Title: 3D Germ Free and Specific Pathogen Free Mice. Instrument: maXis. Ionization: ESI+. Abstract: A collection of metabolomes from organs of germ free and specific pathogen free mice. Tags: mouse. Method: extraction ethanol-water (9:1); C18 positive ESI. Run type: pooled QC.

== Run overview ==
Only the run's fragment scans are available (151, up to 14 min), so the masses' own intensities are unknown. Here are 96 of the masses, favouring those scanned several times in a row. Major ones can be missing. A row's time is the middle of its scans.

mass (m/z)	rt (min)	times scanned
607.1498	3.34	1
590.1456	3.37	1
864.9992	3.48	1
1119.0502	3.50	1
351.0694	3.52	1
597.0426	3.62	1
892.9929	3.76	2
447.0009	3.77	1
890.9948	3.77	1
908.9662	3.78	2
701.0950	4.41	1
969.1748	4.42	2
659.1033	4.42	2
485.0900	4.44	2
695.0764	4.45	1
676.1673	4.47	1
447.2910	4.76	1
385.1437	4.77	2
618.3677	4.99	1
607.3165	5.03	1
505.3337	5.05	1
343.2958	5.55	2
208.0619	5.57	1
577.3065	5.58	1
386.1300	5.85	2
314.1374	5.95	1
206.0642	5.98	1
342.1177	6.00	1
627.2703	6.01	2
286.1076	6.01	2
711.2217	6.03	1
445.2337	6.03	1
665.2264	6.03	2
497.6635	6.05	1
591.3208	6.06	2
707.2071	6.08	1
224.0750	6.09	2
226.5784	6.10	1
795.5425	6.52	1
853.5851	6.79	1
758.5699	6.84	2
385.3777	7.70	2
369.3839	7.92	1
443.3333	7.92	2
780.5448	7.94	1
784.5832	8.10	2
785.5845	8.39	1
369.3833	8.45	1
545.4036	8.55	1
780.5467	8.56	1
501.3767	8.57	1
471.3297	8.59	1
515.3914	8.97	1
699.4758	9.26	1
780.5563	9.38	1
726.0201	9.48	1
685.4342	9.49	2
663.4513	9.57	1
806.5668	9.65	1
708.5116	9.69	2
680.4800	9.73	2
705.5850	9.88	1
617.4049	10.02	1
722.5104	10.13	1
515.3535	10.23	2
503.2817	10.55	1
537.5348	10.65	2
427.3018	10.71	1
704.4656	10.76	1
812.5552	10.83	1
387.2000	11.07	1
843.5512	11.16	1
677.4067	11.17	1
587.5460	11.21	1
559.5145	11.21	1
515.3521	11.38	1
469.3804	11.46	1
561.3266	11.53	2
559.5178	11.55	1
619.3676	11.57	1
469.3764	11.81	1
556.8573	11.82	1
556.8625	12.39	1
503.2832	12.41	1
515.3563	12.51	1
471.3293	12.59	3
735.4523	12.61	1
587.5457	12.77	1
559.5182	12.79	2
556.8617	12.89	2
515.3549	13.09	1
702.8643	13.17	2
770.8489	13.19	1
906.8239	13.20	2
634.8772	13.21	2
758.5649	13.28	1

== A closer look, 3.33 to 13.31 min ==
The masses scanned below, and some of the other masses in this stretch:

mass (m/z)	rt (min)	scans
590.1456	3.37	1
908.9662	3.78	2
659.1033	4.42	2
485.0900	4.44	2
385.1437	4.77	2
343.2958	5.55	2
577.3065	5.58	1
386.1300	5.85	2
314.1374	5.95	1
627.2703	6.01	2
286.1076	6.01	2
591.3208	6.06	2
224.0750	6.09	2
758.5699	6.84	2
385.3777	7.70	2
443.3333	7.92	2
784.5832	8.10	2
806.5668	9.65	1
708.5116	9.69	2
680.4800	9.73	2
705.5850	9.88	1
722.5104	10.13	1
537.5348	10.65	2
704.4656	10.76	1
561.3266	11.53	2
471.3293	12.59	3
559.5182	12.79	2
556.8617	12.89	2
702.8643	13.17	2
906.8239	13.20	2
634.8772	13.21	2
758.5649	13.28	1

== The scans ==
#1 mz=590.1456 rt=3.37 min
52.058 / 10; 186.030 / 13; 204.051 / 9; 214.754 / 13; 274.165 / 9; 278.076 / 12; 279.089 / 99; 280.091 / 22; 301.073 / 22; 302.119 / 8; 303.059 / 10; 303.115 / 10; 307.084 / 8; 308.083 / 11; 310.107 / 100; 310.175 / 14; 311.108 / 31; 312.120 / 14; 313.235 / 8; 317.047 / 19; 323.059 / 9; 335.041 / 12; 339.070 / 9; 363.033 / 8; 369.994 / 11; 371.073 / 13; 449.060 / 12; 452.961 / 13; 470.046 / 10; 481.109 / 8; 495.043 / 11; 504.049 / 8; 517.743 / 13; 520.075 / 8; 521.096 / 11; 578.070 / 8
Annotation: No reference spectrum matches. Tentative formulas, best first: C22H28N3O16+ 0.15.

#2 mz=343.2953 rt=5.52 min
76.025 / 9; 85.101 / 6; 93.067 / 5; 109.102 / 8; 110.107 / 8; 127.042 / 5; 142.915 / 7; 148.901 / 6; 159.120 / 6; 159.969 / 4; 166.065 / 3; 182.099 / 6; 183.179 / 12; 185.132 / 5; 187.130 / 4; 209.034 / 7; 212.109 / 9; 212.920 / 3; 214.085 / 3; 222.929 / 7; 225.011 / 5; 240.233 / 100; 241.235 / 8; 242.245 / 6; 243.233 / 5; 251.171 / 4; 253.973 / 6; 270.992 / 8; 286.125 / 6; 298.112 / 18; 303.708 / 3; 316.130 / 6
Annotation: Composition C19H39N2O3+; not identified further. (p = 0.99). Class: Carboxylic acids and derivatives.
Assigned peaks: 243.233 = C15H31O2+; 240.233 = C15H30NO+; 185.132 = C14H17+; 109.102 = C8H13+; 85.101 = C6H13+

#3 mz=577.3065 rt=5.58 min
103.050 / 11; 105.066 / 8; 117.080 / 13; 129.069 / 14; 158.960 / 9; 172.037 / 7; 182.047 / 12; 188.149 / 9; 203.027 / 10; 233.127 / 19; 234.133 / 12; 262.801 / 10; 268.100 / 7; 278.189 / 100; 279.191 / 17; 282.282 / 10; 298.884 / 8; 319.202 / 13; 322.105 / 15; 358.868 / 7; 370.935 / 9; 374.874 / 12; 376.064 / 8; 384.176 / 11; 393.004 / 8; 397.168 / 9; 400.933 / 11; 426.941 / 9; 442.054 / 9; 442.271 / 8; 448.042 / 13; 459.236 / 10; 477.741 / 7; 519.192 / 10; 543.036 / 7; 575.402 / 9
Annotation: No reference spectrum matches. No confident formula.

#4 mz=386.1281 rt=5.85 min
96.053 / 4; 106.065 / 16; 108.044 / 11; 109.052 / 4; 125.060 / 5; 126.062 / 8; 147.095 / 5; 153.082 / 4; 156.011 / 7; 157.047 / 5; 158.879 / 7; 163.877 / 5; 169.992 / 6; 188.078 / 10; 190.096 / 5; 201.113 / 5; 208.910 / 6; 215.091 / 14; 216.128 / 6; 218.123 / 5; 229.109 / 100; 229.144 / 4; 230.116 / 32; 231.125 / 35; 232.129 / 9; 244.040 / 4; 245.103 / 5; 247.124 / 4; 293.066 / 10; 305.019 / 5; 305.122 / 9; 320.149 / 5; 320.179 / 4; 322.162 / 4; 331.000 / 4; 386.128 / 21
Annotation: C18H20N5O3S+; most likely C18H19N5O3S as [M+H]+. No structure assigned. (p = 0.93).
Candidates for C18H19N5O3S [M+H]+, with the chance of each: COc1cc(NS(=O)(=O)c2ccc(N)cc2)nc(N(C)c2ccccc2)n1 (in silico) 10%; other 90%
Assigned peaks: 386.128 = precursor; 320.149 = C18H18N5O+; 293.066 = C15H9N4O3+; 247.124 = C17H15N2+; 245.103 = C12H13N4O2+; 231.125 = C12H15N4O+; 230.116 = C12H14N4O+•; 229.144 = C13H17N4+; 229.109 = C12H13N4O+; 201.113 = C11H13N4+; 188.078 = C5H10N5O3+; 169.992 = C6H4NO3S+; 156.011 = C6H6NO2S+; 125.060 = C7H9O2+; 109.052 = C4H5N4+; 108.044 = C6H6NO+; 106.065 = C7H8N+

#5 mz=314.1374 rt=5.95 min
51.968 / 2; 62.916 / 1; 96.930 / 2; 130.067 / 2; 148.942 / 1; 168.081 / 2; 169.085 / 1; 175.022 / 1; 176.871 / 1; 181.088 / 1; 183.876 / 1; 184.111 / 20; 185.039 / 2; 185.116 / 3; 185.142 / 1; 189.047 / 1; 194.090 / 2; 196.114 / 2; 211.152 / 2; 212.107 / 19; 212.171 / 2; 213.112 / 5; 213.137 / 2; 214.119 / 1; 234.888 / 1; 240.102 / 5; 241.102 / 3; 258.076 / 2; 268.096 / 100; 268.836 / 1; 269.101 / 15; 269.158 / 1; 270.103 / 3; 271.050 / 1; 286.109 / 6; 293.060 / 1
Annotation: Likely Coumarin 314, CCOC(=O)c1cc2cc3c4c(c2oc1=O)CCCN4CCC3 (C18H19NO4, [M+H]+). (p = 0.86). Class: Coumarins and derivatives.
Candidates for C18H19NO4 [M+H]+, with the chance of each: Coumarin 314, CCOC(=O)c1cc2cc3c4c(c2oc1=O)CCCN4CCC3 86%; other 14%
Assigned peaks: 286.109 = C16H16NO4+; 268.096 = C16H14NO3+; 240.102 = C15H14NO2+ (piece *c1cc2cc3c4c(c2oc1=O)CCCN4CCC3); 212.107 = C14H14NO+; 184.111 = C13H14N+

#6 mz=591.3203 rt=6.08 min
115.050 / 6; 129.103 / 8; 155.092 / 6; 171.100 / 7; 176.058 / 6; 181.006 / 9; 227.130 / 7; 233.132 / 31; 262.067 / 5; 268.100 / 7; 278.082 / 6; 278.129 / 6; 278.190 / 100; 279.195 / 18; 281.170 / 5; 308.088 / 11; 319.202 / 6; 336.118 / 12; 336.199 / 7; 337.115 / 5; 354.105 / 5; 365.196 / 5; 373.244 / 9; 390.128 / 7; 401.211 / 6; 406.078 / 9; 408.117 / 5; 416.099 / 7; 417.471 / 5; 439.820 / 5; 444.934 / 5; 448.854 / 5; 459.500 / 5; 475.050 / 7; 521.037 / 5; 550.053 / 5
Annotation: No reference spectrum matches. No confident formula.

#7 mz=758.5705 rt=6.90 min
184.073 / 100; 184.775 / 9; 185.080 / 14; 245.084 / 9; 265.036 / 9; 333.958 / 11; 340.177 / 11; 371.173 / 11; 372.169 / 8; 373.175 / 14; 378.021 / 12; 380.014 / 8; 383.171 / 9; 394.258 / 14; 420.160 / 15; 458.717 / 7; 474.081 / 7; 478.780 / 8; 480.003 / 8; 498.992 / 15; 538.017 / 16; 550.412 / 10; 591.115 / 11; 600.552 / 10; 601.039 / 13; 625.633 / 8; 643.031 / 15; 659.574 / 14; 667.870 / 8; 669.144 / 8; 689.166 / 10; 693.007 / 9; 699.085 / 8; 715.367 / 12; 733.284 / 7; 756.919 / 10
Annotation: Lipid: PC 34:2 (C42H80NO8P, [M+H]+).
Assigned peaks: 659.574 = C39H80O5P+; 394.258 = C22H36NO5+; 185.080 = C9H13O4+; 184.073 = C5H15NO4P+

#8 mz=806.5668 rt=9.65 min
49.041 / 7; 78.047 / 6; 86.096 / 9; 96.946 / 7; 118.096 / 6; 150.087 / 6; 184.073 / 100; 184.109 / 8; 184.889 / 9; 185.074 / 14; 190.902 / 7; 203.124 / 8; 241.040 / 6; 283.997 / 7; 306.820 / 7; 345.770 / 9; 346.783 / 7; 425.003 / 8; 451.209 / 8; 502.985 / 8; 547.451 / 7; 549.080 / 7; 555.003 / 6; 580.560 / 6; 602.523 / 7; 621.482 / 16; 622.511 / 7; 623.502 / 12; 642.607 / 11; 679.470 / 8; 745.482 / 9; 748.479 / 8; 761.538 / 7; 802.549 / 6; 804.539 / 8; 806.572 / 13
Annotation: [M+H]+ of PC 38:6, C46H80NO8P (rule-based lipid annotation). Only the total of carbons and double bonds is known.
Assigned peaks: 806.572 = precursor; 679.470 = C39H68O7P+; 621.482 = C34H70O7P+; 283.997 = C10H7NO7P+; 184.109 = C6H19NO3P+; 184.073 = C5H15NO4P+; 86.096 = C5H12N+

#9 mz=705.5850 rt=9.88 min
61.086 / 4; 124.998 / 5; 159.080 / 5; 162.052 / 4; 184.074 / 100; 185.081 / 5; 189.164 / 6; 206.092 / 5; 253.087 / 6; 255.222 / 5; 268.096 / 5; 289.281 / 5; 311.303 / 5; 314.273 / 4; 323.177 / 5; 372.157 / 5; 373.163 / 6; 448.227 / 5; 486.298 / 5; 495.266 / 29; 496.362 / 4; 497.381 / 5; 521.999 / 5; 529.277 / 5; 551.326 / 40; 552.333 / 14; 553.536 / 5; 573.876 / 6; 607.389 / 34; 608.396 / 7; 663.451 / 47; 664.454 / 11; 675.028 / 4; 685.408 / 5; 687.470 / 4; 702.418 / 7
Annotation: C39H82N2O6P+; most likely C39H81N2O6P as [M+H]+. No structure assigned. Some main peaks are unassigned, so the spectrum may be mixed.

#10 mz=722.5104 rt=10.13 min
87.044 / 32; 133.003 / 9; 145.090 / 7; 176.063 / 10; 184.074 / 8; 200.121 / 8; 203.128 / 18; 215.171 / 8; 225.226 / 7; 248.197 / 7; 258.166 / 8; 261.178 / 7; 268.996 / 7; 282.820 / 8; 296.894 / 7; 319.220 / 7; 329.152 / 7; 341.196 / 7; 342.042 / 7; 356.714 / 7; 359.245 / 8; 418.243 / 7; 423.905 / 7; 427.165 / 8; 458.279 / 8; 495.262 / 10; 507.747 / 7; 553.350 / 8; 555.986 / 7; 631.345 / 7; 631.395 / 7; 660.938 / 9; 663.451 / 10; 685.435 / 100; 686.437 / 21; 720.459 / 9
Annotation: Best ion formula, uncertain: C41H73NO7P+. Some main peaks are unassigned, so the spectrum may be mixed.

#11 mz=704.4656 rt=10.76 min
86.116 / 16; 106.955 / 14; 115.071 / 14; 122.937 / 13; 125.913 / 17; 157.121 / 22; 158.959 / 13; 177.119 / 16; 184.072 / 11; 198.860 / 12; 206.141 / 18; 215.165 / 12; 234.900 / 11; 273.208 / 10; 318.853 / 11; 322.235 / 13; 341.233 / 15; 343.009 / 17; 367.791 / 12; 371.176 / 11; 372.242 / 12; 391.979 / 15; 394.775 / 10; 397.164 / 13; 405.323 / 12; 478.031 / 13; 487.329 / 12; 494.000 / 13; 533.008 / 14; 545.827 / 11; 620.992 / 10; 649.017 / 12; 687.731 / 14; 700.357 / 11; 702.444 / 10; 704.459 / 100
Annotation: Lipid: PC O-32:8 (C40H66NO7P, [M+H]+).
Assigned peaks: 704.459 = precursor; 397.164 = C19H28NO6P+•; 371.176 = C22H28O3P+; 273.208 = C15H29O4+; 215.165 = C12H23O3+; 184.072 = C5H15NO4P+

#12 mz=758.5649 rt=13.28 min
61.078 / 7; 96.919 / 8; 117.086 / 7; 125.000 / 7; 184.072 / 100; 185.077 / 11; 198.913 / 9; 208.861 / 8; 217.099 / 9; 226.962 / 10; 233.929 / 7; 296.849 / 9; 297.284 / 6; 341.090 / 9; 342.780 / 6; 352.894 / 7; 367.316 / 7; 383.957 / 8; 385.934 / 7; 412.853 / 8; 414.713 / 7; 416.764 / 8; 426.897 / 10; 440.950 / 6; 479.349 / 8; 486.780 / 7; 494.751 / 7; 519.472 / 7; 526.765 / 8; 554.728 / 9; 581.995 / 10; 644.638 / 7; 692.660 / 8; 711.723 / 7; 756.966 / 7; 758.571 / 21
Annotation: [M+H]+ of PC 34:2, C42H80NO8P (rule-based lipid annotation).
Assigned peaks: 758.571 = precursor; 479.349 = C25H52O6P+; 217.099 = C10H18O3P+; 184.072 = C5H15NO4P+; 125.000 = C2H6O4P+

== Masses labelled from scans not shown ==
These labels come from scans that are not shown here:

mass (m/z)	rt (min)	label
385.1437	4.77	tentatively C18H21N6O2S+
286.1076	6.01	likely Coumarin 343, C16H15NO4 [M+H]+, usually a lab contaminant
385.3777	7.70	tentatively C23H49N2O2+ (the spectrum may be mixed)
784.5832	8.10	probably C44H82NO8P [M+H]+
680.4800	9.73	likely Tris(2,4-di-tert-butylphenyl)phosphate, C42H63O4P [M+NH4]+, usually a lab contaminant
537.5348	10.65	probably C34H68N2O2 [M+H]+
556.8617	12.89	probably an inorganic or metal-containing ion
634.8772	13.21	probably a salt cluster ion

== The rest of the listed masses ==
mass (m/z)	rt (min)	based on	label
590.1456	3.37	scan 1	unassigned
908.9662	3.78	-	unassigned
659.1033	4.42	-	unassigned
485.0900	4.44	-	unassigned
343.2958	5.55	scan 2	C19H39N2O3+
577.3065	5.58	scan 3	unassigned
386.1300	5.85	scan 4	probably C18H19N5O3S [M+H]+
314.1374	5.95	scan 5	likely Coumarin 314, C18H19NO4 [M+H]+, usually a lab contaminant
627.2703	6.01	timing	probably [2M+H]+ of the molecule that gives 314.1374 (likely Coumarin 314), usually a lab contaminant
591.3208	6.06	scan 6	unassigned
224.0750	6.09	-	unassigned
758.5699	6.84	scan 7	PC 34:2, C42H80NO8P [M+H]+
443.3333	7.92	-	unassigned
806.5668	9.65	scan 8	PC 38:6, C46H80NO8P [M+H]+
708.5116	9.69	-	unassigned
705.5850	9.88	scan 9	probably C39H81N2O6P [M+H]+ (the spectrum may be mixed)
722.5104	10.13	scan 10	tentatively C41H73NO7P+ (the spectrum may be mixed)
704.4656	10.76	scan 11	PC O-32:8, C40H66NO7P [M+H]+
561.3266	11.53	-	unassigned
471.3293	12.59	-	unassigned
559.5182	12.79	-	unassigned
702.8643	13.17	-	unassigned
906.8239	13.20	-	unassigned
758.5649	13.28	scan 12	PC 34:2, C42H80NO8P [M+H]+

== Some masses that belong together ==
- At 5.95 min, 2 masses probably come from one molecule, likely Coumarin 314 (C18H19NO4), usually a lab contaminant: 314.1374 [M+H]+ and 627.2703 [2M+H]+.